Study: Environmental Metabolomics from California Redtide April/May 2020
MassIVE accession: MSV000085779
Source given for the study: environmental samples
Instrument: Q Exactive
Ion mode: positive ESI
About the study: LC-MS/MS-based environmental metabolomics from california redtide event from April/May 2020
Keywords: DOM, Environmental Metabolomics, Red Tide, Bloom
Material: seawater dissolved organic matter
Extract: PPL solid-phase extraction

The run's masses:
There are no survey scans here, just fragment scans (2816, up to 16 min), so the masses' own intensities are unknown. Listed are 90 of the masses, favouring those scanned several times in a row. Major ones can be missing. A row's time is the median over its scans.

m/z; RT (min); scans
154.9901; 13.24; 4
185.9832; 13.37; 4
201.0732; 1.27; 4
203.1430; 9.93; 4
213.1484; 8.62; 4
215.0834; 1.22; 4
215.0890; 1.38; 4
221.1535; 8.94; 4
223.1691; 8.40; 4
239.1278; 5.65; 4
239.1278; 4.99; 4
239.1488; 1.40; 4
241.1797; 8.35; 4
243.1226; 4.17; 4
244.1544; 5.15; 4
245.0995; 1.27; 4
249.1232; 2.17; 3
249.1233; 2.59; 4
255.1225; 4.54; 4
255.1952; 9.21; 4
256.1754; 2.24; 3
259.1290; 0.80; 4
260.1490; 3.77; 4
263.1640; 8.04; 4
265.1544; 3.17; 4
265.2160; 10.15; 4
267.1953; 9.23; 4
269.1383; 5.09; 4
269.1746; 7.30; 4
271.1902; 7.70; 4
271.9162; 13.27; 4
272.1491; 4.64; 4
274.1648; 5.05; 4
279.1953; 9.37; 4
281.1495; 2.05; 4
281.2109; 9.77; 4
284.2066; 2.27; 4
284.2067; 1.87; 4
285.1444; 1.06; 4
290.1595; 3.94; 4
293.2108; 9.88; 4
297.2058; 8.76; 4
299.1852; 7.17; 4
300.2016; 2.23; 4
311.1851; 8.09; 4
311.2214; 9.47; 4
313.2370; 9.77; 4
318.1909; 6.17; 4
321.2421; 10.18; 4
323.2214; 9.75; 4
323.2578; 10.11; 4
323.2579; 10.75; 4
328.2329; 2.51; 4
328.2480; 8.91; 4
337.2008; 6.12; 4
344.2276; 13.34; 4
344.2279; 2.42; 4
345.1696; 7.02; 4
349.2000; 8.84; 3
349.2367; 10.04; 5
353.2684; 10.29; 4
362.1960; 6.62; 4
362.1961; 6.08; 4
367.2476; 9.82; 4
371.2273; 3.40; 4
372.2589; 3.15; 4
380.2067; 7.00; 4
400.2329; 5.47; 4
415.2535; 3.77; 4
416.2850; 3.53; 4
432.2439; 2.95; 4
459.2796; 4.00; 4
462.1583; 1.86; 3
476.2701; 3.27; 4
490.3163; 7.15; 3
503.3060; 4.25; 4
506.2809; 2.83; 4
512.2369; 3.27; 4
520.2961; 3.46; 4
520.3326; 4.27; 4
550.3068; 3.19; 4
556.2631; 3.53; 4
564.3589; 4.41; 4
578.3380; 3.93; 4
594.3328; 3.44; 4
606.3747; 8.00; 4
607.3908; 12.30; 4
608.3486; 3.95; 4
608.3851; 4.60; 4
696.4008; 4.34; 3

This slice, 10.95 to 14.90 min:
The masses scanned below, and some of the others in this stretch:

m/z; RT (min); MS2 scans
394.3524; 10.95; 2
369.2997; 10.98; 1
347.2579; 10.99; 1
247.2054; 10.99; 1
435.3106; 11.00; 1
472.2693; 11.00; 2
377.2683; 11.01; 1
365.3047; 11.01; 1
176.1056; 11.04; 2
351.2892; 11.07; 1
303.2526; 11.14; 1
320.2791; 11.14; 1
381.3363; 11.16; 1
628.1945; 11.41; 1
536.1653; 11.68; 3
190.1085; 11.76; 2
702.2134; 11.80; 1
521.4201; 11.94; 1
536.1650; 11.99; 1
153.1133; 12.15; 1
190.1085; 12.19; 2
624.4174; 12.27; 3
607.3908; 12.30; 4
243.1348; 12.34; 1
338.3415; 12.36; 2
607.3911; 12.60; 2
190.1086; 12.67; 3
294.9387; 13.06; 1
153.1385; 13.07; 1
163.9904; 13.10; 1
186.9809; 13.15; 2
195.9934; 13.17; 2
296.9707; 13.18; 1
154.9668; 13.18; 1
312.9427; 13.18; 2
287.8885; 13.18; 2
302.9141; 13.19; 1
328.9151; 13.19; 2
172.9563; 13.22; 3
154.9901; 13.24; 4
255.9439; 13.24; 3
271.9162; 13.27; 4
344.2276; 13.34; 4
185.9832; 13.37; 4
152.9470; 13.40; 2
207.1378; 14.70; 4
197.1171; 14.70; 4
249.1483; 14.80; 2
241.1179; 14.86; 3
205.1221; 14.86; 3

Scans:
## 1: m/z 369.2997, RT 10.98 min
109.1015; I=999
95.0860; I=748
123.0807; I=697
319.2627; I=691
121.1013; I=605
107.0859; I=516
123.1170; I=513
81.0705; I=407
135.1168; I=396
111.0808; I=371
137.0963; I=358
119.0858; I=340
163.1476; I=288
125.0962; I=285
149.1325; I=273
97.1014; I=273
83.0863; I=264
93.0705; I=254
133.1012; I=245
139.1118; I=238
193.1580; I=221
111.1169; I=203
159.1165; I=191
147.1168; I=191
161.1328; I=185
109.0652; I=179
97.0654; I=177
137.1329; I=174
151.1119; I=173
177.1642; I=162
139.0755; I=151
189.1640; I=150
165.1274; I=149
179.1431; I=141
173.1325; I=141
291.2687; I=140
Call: Likely formula C22H40O4 ([M+H]+, ion C22H41O4+). Estimated probability 0.75.
Peak assignments: m/z 81.0705 C6H9+; m/z 83.0863 C6H11+; m/z 93.0705 C7H9+; m/z 95.0860 C7H11+; m/z 97.0654 C6H9O+; m/z 97.1014 C7H13+; m/z 107.0859 C8H11+; m/z 109.0652 C7H9O+; m/z 109.1015 C8H13+; m/z 111.0808 C7H11O+; m/z 111.1169 C8H15+; m/z 119.0858 C9H11+; m/z 123.1170 C9H15+; m/z 125.0962 C8H13O+; m/z 137.1329 C10H17+; m/z 139.0755 C8H11O2+; m/z 139.1118 C9H15O+; m/z 147.1168 C11H15+; m/z 149.1325 C11H17+; m/z 151.1119 C10H15O+; m/z 159.1165 C12H15+; m/z 161.1328 C12H17+; m/z 163.1476 C12H19+; m/z 165.1274 C11H17O+; m/z 173.1325 C13H17+; m/z 177.1642 C13H21+; m/z 179.1431 C12H19O+; m/z 189.1640 C14H21+; m/z 291.2687 C20H35O+ (C2H6O3 lost)

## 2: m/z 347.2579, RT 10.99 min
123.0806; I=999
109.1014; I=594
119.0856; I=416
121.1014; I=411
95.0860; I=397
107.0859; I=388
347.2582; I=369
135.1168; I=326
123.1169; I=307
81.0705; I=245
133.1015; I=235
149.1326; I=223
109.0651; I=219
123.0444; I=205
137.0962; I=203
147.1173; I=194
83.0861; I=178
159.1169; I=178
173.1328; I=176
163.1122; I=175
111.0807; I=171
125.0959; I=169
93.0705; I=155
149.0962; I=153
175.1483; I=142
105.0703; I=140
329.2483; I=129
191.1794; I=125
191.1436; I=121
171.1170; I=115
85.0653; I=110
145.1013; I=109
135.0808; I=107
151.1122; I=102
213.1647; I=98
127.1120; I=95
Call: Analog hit: FA 18:4 | [M+H]+ | delta +70.0419 | +C4H6O. So [M+H]+ of C22H34O3. The scaffold is a hypothesis.
Peak assignments: m/z 81.0705 C6H9+; m/z 83.0861 C6H11+; m/z 85.0653 C5H9O+; m/z 93.0705 C7H9+; m/z 95.0860 C7H11+; m/z 105.0703 C8H9+; m/z 107.0859 C8H11+; m/z 109.0651 C7H9O+; m/z 109.1014 C8H13+; m/z 111.0807 C7H11O+; m/z 119.0856 C9H11+; m/z 123.1169 C9H15+; m/z 125.0959 C8H13O+; m/z 127.1120 C8H15O+; m/z 145.1013 C11H13+; m/z 147.1173 C11H15+; m/z 149.1326 C11H17+; m/z 151.1122 C10H15O+; m/z 159.1169 C12H15+; m/z 163.1122 C11H15O+; m/z 171.1170 C13H15+; m/z 191.1436 C13H19O+; m/z 329.2483 C22H33O2+ (H2O lost); m/z 347.2582 precursor

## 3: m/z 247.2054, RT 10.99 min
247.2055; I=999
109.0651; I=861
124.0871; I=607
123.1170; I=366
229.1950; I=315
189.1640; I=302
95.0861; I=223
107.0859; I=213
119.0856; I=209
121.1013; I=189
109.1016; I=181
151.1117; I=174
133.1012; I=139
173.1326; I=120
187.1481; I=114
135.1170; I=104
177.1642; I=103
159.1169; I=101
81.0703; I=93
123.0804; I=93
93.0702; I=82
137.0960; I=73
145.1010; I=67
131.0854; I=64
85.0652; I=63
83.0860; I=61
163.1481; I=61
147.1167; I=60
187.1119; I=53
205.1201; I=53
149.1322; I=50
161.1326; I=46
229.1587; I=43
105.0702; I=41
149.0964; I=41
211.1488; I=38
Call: Ion formula C17H27O+; adduct and structure open. Estimated probability 1.00.
Peak assignments: m/z 81.0703 C6H9+; m/z 83.0860 C6H11+; m/z 85.0652 C5H9O+; m/z 93.0702 C7H9+; m/z 95.0861 C7H11+; m/z 105.0702 C8H9+; m/z 107.0859 C8H11+; m/z 109.0651 C7H9O+; m/z 109.1016 C8H13+; m/z 119.0856 C9H11+; m/z 123.1170 C9H15+; m/z 131.0854 C10H11+; m/z 145.1010 C11H13+; m/z 147.1167 C11H15+; m/z 149.1322 C11H17+ (C6H10O lost); m/z 151.1117 C10H15O+ (C7H12 lost); m/z 159.1169 C12H15+ (C5H12O lost); m/z 161.1326 C12H17+ (C5H10O lost); m/z 163.1481 C12H19+ (C5H8O lost); m/z 173.1326 C13H17+ (C4H10O lost); m/z 177.1642 C13H21+ (C4H6O lost); m/z 187.1481 C14H19+ (C3H8O lost); m/z 189.1640 C14H21+ (C3H6O lost); m/z 229.1950 C17H25+ (H2O lost); m/z 247.2055 precursor

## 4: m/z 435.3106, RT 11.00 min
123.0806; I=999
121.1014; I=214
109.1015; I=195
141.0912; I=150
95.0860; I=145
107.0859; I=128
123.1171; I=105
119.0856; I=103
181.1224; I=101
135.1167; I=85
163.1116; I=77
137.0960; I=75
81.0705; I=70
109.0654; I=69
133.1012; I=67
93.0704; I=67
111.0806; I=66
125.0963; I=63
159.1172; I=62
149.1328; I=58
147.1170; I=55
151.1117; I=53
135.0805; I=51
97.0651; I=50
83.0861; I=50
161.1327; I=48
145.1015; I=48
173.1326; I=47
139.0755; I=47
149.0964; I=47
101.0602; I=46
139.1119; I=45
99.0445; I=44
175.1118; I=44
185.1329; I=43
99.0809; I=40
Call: Ion formula probably C26H43O5+. Estimated probability 0.65.
Peak assignments: m/z 81.0705 C6H9+; m/z 83.0861 C6H11+; m/z 93.0704 C7H9+; m/z 95.0860 C7H11+; m/z 97.0651 C6H9O+; m/z 99.0445 C5H7O2+; m/z 99.0809 C6H11O+; m/z 101.0602 C5H9O2+; m/z 107.0859 C8H11+; m/z 109.0654 C7H9O+; m/z 109.1015 C8H13+; m/z 111.0806 C7H11O+; m/z 119.0856 C9H11+; m/z 123.1171 C9H15+; m/z 125.0963 C8H13O+; m/z 139.0755 C8H11O2+; m/z 139.1119 C9H15O+; m/z 141.0912 C8H13O2+; m/z 145.1015 C11H13+; m/z 147.1170 C11H15+; m/z 149.1328 C11H17+; m/z 151.1117 C10H15O+; m/z 159.1172 C12H15+; m/z 161.1327 C12H17+; m/z 163.1116 C11H15O+; m/z 173.1326 C13H17+; m/z 175.1118 C12H15O+; m/z 181.1224 C11H17O2+; m/z 185.1329 C14H17+

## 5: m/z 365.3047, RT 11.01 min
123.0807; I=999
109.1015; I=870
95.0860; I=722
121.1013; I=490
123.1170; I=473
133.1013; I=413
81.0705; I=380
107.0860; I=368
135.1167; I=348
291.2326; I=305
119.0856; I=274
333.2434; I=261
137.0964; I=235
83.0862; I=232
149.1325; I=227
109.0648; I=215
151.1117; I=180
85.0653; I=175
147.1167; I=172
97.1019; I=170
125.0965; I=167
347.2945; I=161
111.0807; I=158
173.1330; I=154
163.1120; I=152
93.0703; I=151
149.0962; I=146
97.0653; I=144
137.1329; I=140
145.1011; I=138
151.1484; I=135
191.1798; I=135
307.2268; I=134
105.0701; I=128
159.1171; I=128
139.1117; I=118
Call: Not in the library, but it fragments like FA 20:3 offset by +58.0419 = +C3H6O. Formula C23H40O3, [M+H]+. The formula is firmer than the structure.
Peak assignments: m/z 81.0705 C6H9+; m/z 83.0862 C6H11+; m/z 85.0653 C5H9O+; m/z 93.0703 C7H9+; m/z 95.0860 C7H11+; m/z 97.0653 C6H9O+; m/z 97.1019 C7H13+; m/z 105.0701 C8H9+; m/z 107.0860 C8H11+; m/z 109.1015 C8H13+; m/z 111.0807 C7H11O+; m/z 119.0856 C9H11+; m/z 123.1170 C9H15+; m/z 137.1329 C10H17+; m/z 139.1117 C9H15O+; m/z 145.1011 C11H13+; m/z 147.1167 C11H15+; m/z 149.1325 C11H17+; m/z 151.1117 C10H15O+; m/z 151.1484 C11H19+; m/z 159.1171 C12H15+; m/z 163.1120 C11H15O+; m/z 173.1330 C13H17+; m/z 347.2945 C23H39O2+ (H2O lost)

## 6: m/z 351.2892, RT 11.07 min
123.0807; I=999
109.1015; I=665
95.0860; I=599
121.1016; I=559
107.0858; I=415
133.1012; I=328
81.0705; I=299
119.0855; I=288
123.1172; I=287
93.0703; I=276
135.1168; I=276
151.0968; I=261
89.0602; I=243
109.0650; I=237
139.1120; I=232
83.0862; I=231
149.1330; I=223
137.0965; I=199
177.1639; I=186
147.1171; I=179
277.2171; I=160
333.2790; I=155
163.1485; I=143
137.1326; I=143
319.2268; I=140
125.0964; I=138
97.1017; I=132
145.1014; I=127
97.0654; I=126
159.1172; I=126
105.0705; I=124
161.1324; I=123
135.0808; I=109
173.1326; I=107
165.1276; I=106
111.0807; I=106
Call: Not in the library, but it fragments like FA 20:2 offset by +42.0106 = +C2H2O. Ion C22H39O3+, neutral C22H38O3. The scaffold is a hypothesis.
Peak assignments: m/z 81.0705 C6H9+; m/z 83.0862 C6H11+; m/z 93.0703 C7H9+; m/z 95.0860 C7H11+; m/z 97.0654 C6H9O+; m/z 97.1017 C7H13+; m/z 105.0705 C8H9+; m/z 107.0858 C8H11+; m/z 109.0650 C7H9O+; m/z 109.1015 C8H13+; m/z 111.0807 C7H11O+; m/z 119.0855 C9H11+; m/z 123.1172 C9H15+; m/z 125.0964 C8H13O+; m/z 137.1326 C10H17+; m/z 139.1120 C9H15O+; m/z 147.1171 C11H15+; m/z 149.1330 C11H17+; m/z 161.1324 C12H17+; m/z 163.1485 C12H19+; m/z 165.1276 C11H17O+; m/z 177.1639 C13H21+; m/z 333.2790 C22H37O2+ (H2O lost)

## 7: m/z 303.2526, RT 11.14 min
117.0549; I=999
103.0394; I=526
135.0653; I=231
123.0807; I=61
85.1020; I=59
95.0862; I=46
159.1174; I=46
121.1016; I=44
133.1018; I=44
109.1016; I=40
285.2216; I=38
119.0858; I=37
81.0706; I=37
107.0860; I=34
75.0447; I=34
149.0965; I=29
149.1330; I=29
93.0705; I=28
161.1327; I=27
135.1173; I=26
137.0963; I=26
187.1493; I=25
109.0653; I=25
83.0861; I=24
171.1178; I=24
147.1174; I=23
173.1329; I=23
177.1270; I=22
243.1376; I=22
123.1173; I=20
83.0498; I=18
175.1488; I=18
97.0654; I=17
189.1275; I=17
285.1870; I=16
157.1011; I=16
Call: Likely formula C17H34O4 ([M+H]+, ion C17H35O4+). Estimated probability 0.94.
Peak assignments: m/z 85.1020 C6H13+; m/z 95.0862 C7H11+; m/z 103.0394 C4H7O3+; m/z 117.0549 C5H9O3+; m/z 159.1174 C12H15+

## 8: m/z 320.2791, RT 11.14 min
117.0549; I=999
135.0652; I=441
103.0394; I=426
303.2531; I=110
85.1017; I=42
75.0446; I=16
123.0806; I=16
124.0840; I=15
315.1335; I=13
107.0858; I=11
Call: Comes out with scan 7, and the two masses fit one molecule, C17H34O4, as [M+H]+ there and [M+NH4]+ here. Tentatively methyl 2-(2-dodecoxyethoxy)acetate, CCCCCCCCCCCCOCCOCC(=O)OC or a related isomer (C17H34O4, [M+NH4]+). Estimated probability 0.50.
Peak assignments: m/z 85.1017 C6H13+; m/z 103.0394 C4H7O3+; m/z 117.0549 C5H9O3+; m/z 303.2531 C17H35O4+ (NH3 lost)
Ranked candidates for C17H34O4 [M+NH4]+: methyl 2-(2-dodecoxyethoxy)acetate, CCCCCCCCCCCCOCCOCC(=O)OC 0.42; something else 0.58

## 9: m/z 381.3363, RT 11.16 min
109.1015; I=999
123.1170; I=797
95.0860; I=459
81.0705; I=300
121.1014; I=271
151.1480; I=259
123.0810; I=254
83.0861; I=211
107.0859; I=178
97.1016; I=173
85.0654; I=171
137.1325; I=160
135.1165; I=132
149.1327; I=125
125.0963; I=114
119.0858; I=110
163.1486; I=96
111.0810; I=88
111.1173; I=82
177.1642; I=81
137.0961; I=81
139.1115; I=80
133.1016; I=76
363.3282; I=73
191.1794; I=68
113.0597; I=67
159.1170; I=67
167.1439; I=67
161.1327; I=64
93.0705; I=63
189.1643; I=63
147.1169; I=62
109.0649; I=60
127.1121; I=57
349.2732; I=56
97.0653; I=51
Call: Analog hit: FA 18:2;O | [M+H]+ | delta +84.0939 | +C6H12. That gives C24H44O3 ([M+H]+). The scaffold is a hypothesis.
Peak assignments: m/z 81.0705 C6H9+; m/z 83.0861 C6H11+; m/z 85.0654 C5H9O+; m/z 93.0705 C7H9+; m/z 95.0860 C7H11+; m/z 97.0653 C6H9O+; m/z 97.1016 C7H13+; m/z 107.0859 C8H11+; m/z 109.1015 C8H13+; m/z 111.0810 C7H11O+; m/z 111.1173 C8H15+; m/z 119.0858 C9H11+; m/z 123.1170 C9H15+; m/z 125.0963 C8H13O+; m/z 137.1325 C10H17+; m/z 139.1115 C9H15O+; m/z 147.1169 C11H15+; m/z 149.1327 C11H17+; m/z 151.1480 C11H19+; m/z 159.1170 C12H15+; m/z 161.1327 C12H17+; m/z 163.1486 C12H19+; m/z 167.1439 C11H19O+; m/z 177.1642 C13H21+; m/z 189.1643 C14H21+; m/z 191.1794 C14H23+

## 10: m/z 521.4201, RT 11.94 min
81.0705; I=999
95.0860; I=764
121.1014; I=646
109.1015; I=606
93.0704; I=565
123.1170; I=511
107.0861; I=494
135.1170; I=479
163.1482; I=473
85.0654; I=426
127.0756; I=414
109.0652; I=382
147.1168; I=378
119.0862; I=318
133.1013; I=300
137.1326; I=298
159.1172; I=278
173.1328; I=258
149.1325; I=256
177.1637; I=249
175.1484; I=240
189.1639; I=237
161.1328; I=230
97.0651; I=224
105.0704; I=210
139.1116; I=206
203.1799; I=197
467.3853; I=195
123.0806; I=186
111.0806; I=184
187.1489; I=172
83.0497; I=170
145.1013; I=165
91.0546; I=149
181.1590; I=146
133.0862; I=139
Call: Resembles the [M+H]+ spectrum of Protopanaxatriol (CC(C)=CCCC(C)(O)C1CCC2(C)C1C(O)CC1C3(C)CCC(O)C(C)(C)C3C(O)CC12C, m/z 477.3938); the precursor differs by +C2H4O. That gives C32H56O5 ([M+H]+). Treat the relationship as a lead only.
Peak assignments: m/z 81.0705 C6H9+; m/z 91.0546 C7H7+; m/z 93.0704 C7H9+; m/z 95.0860 C7H11+; m/z 105.0704 C8H9+; m/z 107.0861 C8H11+; m/z 109.1015 C8H13+; m/z 111.0806 C7H11O+; m/z 119.0862 C9H11+; m/z 123.1170 C9H15+; m/z 139.1116 C9H15O+; m/z 145.1013 C11H13+; m/z 147.1168 C11H15+; m/z 149.1325 C11H17+; m/z 159.1172 C12H15+; m/z 161.1328 C12H17+; m/z 173.1328 C13H17+; m/z 175.1484 C13H19+; m/z 187.1489 C14H19+; m/z 189.1639 C14H21+; m/z 203.1799 C15H23+

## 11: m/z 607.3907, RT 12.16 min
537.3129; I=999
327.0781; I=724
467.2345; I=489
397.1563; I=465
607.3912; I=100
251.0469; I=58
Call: Likely formula C38H55O4P ([M+H]+, ion C38H56O4P+). Estimated probability 0.96. Class: Organic phosphoric acids and derivatives.
Peak assignments: m/z 251.0469 C12H12O4P+; m/z 327.0781 C18H16O4P+; m/z 397.1563 C23H26O4P+; m/z 467.2345 C28H36O4P+; m/z 537.3129 C33H46O4P+ (C5H10 lost); m/z 607.3912 precursor
Ranked candidates for C38H55O4P [M+H]+: CCC(C)(C)c1ccc(OP(=O)(Oc2ccccc2)Oc2ccc(C(C)(C)CC)cc2C(C)(C)CC)c(C(C)(C)CC)c1 (in silico) 0.11; CCC(C)(C)c1ccc(OP(=O)(Oc2ccc(C(C)(C)CC)cc2)Oc2ccc(C(C)(C)CC)cc2C(C)(C)CC)cc1 (in silico) 0.05; something else 0.84

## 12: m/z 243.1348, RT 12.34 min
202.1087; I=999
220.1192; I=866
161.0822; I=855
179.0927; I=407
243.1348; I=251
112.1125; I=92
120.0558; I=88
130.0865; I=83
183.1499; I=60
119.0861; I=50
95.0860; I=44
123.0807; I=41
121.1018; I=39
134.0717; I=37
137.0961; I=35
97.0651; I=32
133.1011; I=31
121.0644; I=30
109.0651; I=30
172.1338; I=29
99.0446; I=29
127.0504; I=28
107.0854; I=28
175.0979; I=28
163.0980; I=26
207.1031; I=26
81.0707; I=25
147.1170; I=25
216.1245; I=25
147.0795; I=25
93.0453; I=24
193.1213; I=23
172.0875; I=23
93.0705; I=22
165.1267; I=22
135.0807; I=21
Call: Ion formula C12H15N6+; adduct and structure open. Another ion of the same compound would help confirm this. Estimated probability 0.97.
Peak assignments: m/z 95.0860 C7H11+; m/z 120.0558 C6H6N3+; m/z 161.0822 C8H9N4+ (C4H6N2 lost); m/z 202.1087 C10H12N5+ (C2H3N lost); m/z 243.1348 precursor

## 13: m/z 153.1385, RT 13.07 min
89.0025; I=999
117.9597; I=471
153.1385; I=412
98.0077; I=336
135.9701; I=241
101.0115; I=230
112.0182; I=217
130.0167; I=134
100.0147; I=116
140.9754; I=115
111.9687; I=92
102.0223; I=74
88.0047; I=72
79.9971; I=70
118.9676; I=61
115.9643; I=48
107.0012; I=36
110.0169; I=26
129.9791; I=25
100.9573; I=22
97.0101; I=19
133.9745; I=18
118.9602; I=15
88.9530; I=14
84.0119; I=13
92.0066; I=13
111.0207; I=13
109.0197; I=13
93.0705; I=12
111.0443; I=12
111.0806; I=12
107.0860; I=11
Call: Ion formula probably C9H17N2+. The call may need more than this one scan. Some main peaks are unassigned, so the spectrum may be mixed.

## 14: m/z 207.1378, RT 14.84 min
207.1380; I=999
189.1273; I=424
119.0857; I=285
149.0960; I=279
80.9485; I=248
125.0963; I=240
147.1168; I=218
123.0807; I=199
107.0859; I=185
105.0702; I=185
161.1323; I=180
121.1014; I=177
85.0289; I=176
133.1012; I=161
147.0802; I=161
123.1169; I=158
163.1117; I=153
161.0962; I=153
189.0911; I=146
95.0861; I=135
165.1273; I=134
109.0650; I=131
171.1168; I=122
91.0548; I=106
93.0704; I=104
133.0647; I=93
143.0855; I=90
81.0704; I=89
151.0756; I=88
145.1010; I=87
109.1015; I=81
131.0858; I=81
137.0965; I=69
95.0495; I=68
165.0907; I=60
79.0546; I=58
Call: Ion formula C13H19O2+; adduct and structure open. Estimated probability 1.00.
Peak assignments: m/z 79.0546 C6H7+; m/z 81.0704 C6H9+; m/z 85.0289 C4H5O2+; m/z 91.0548 C7H7+; m/z 93.0704 C7H9+; m/z 95.0495 C6H7O+; m/z 95.0861 C7H11+; m/z 105.0702 C8H9+; m/z 107.0859 C8H11+; m/z 109.0650 C7H9O+ (C6H10O lost); m/z 109.1015 C8H13+ (C5H6O2 lost); m/z 119.0857 C9H11+ (C4H8O2 lost); m/z 123.1169 C9H15+ (C4H4O2 lost); m/z 125.0963 C8H13O+ (C5H6O lost); m/z 131.0858 C10H11+ (C3H8O2 lost); m/z 133.0647 C9H9O+ (C4H10O lost); m/z 143.0855 C11H11+; m/z 145.1010 C11H13+ (C2H6O2 lost); m/z 147.0802 C10H11O+ (C3H8O lost); m/z 147.1168 C11H15+ (C2H4O2 lost); m/z 151.0756 C9H11O2+ (C4H8 lost); m/z 161.0962 C11H13O+ (C2H6O lost); m/z 161.1323 C12H17+ (CH2O2 lost); m/z 163.1117 C11H15O+ (C2H4O lost); m/z 165.0907 C10H13O2+ (C3H6 lost); m/z 165.1273 C11H17O+ (C2H2O lost); m/z 171.1168 C13H15+ (2 H2O lost); m/z 189.1273 C13H17O+ (H2O lost); m/z 207.1380 precursor

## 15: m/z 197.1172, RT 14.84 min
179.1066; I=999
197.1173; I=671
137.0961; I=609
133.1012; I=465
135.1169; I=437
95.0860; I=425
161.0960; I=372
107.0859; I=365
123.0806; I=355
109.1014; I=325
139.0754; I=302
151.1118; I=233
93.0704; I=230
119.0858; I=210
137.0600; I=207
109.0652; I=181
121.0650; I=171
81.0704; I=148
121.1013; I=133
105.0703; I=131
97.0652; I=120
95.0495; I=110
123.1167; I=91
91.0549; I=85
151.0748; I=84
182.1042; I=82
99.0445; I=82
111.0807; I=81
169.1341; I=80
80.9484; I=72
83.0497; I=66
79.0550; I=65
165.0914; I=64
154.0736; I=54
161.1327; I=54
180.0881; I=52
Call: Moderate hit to Loliolide, CC1(C)CC(O)CC2(C)OC(=O)C=C12; C11H16O3 as [M+H]+. The formula is firmer than the structure. Class: Benzofurans.
Peak assignments: m/z 79.0550 C6H7+; m/z 81.0704 C6H9+; m/z 83.0497 C5H7O+; m/z 91.0549 C7H7+; m/z 93.0704 C7H9+; m/z 95.0495 C6H7O+; m/z 95.0860 C7H11+; m/z 99.0445 C5H7O2+ (C6H10O lost); m/z 105.0703 C8H9+ (C3H8O3 lost); m/z 107.0859 C8H11+ (C3H6O3 lost); m/z 109.0652 C7H9O+ (C4H8O2 lost); m/z 109.1014 C8H13+ (C3H4O3 lost); m/z 119.0858 C9H11+ (C2H6O3 lost); m/z 121.0650 C8H9O+ (C3H8O2 lost); m/z 123.1167 C9H15+ (C2H2O3 lost); m/z 137.0600 C8H9O2+ (C3H8O lost); m/z 151.0748 C9H11O2+ (C2H6O lost); m/z 151.1118 C10H15O+ (CH2O2 lost); m/z 161.0960 C11H13O+ (2 H2O lost); m/z 179.1066 C11H15O2+ (H2O lost); m/z 197.1173 precursor

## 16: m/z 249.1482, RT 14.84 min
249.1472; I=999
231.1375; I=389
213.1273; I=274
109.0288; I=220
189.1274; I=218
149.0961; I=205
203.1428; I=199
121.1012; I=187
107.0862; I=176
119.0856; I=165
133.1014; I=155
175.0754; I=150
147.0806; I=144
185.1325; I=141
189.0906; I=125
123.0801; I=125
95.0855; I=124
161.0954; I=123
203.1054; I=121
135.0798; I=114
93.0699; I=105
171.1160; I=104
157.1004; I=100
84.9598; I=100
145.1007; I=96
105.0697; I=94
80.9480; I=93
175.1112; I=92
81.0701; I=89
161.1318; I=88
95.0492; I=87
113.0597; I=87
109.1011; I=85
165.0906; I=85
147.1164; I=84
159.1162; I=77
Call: Tentative: parthenolide (C15H20O3, [M+H]+), C=C1C(=O)OC2C1CCC(C)=CCCC1(C)OC21, or a close isomer. The spectrum does not separate it from Terrecyclic Acid (C=C1C(=O)CC2C3CCC(C(=O)O)C12CC3(C)C).
Peak assignments: m/z 81.0701 C6H9+; m/z 93.0699 C7H9+; m/z 95.0855 C7H11+; m/z 105.0697 C8H9+; m/z 107.0862 C8H11+; m/z 109.1011 C8H13+; m/z 119.0856 C9H11+; m/z 145.1007 C11H13+; m/z 147.0806 C10H11O+; m/z 147.1164 C11H15+; m/z 175.0754 C11H11O2+ (C4H10O lost); m/z 175.1112 C12H15O+ (C3H6O2 lost); m/z 185.1325 C14H17+ (CH2O2 + H2O lost); m/z 189.0906 C12H13O2+ (C3H8O lost); m/z 189.1274 C13H17O+ (C2H4O2 lost); m/z 203.1428 C14H19O+ (CH2O2 lost); m/z 213.1273 C15H17O+ (2 H2O lost); m/z 231.1375 C15H19O2+ (H2O lost); m/z 249.1472 precursor

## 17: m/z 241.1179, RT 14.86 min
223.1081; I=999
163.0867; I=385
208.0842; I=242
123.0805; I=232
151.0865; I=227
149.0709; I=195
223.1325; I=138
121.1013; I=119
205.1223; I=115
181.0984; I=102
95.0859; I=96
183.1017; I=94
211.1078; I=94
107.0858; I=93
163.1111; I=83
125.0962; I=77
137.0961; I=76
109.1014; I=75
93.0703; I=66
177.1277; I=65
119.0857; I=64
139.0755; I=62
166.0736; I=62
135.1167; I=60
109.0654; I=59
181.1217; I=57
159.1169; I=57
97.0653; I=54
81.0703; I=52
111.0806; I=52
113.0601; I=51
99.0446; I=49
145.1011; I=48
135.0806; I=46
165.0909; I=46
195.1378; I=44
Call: Likely formula C11H16N2O4 ([M+H]+, ion C11H17N2O4+). Estimated probability 0.99.
Peak assignments: m/z 81.0703 C6H9+; m/z 93.0703 C7H9+; m/z 95.0859 C7H11+; m/z 97.0653 C6H9O+; m/z 99.0446 C5H7O2+; m/z 107.0858 C8H11+; m/z 109.0654 C7H9O+; m/z 109.1014 C8H13+; m/z 111.0806 C7H11O+; m/z 113.0601 C6H9O2+; m/z 119.0857 C9H11+; m/z 125.0962 C8H13O+; m/z 139.0755 C8H11O2+; m/z 149.0709 C8H9N2O+ (C3H8O3 lost); m/z 151.0865 C8H11N2O+ (C3H6O3 lost); m/z 163.0867 C9H11N2O+ (C2H6O3 lost); m/z 181.0984 C9H13N2O2+ (C2H4O2 lost); m/z 183.1017 C10H15O3+ (CH2N2O lost); m/z 208.0842 C10H12N2O3+•; m/z 211.1078 C10H15N2O3+ (CH2O lost); m/z 223.1081 C11H15N2O3+ (H2O lost)

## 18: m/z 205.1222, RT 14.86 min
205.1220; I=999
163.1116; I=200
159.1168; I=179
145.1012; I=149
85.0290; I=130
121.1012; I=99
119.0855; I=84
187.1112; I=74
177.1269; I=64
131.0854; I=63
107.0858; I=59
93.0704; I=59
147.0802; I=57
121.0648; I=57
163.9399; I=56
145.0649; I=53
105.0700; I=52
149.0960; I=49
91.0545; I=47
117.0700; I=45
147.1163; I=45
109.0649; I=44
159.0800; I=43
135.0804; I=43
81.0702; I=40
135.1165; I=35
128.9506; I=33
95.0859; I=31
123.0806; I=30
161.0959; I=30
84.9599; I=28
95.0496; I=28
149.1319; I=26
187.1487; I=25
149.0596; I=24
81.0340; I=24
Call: Ion formula C13H17O2+; adduct and structure open. Estimated probability 0.99.
Peak assignments: m/z 81.0340 C5H5O+; m/z 81.0702 C6H9+; m/z 85.0290 C4H5O2+; m/z 91.0545 C7H7+; m/z 93.0704 C7H9+; m/z 95.0496 C6H7O+; m/z 95.0859 C7H11+; m/z 105.0700 C8H9+; m/z 107.0858 C8H11+ (C5H6O2 lost); m/z 109.0649 C7H9O+ (C6H8O lost); m/z 117.0700 C9H9+ (C4H8O2 lost); m/z 119.0855 C9H11+ (C4H6O2 lost); m/z 121.0648 C8H9O+ (C5H8O lost); m/z 131.0854 C10H11+ (C3H6O2 lost); m/z 145.0649 C10H9O+ (C3H8O lost); m/z 145.1012 C11H13+ (C2H4O2 lost); m/z 147.0802 C10H11O+ (C3H6O lost); m/z 147.1163 C11H15+ (C2H2O2 lost); m/z 149.0596 C9H9O2+ (C4H8 lost); m/z 149.1319 C11H17+ (C2O2 lost); m/z 159.0800 C11H11O+ (C2H6O lost); m/z 159.1168 C12H15+ (CH2O2 lost); m/z 161.0959 C11H13O+ (C2H4O lost); m/z 163.1116 C11H15O+ (C2H2O lost); m/z 177.1269 C12H17O+ (CO lost); m/z 187.1112 C13H15O+ (H2O lost); m/z 205.1220 precursor

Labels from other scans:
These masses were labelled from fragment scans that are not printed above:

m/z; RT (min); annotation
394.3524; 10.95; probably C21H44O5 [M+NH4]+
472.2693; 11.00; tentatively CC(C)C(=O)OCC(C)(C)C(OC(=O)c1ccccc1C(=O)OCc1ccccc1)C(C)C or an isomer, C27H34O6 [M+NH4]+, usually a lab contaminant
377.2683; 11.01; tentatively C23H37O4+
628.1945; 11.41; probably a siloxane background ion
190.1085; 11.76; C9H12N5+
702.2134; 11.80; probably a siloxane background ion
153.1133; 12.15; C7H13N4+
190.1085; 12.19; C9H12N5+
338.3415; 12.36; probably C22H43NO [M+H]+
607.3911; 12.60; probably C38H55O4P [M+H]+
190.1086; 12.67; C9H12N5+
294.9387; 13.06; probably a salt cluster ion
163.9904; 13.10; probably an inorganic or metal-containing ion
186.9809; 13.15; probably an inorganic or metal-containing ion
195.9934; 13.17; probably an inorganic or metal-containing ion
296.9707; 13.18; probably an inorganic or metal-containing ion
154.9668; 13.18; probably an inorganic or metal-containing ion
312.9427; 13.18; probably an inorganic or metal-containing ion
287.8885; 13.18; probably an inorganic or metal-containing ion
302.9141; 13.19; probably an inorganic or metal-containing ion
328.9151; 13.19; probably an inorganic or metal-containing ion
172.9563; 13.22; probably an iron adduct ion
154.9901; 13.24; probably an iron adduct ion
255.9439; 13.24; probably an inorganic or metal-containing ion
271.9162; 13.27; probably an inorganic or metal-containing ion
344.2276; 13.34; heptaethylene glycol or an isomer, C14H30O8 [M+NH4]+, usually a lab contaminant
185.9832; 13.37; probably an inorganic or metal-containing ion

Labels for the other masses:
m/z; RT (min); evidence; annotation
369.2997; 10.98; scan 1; probably C22H40O4 [M+H]+
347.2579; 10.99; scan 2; probably C22H34O3 [M+H]+
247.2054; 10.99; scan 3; C17H27O+
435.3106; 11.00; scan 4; tentatively C26H43O5+
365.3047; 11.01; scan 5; probably C23H40O3 [M+H]+
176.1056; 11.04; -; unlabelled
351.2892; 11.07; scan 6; C22H39O3+
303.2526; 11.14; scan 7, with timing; probably [M+H]+ of the molecule that gives 320.2791 (tentatively methyl 2-(2-dodecoxyethoxy)acetate or an isomer), usually a lab contaminant
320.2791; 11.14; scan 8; tentatively methyl 2-(2-dodecoxyethoxy)acetate or an isomer, C17H34O4 [M+NH4]+, usually a lab contaminant
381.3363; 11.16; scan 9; probably C24H44O3 [M+H]+
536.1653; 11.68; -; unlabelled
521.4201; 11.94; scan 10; probably C32H56O5 [M+H]+
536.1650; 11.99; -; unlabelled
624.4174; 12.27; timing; probably [M+NH4]+ of the molecule that gives 607.3908 (C38H55O4P)
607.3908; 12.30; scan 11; probably C38H55O4P [M+H]+
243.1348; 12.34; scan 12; probably C12H15N6+
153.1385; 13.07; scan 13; tentatively C9H17N2+ (the spectrum may be mixed)
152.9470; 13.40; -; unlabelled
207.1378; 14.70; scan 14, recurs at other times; C13H19O2+ (perhaps background, or a peak's tail)
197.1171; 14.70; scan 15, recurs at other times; tentatively Loliolide or an isomer, C11H16O3 [M+H]+ (perhaps background, or a peak's tail)
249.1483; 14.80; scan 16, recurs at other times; tentatively parthenolide or an isomer, C15H20O3 [M+H]+ (perhaps background, or a peak's tail)
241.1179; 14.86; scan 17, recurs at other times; probably C11H16N2O4 [M+H]+ (perhaps background, or a peak's tail)
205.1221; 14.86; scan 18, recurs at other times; C13H17O2+ (perhaps background, or a peak's tail)

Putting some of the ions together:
- At 11.14 min, 2 masses probably come from one molecule, tentatively methyl 2-(2-dodecoxyethoxy)acetate or an isomer (C17H34O4), usually a lab contaminant: 320.2791 [M+NH4]+ and 303.2526 [M+H]+.
- At 12.30 min, 2 masses probably come from one molecule, C38H55O4P: 607.3908 [M+H]+ and 624.4174 [M+NH4]+.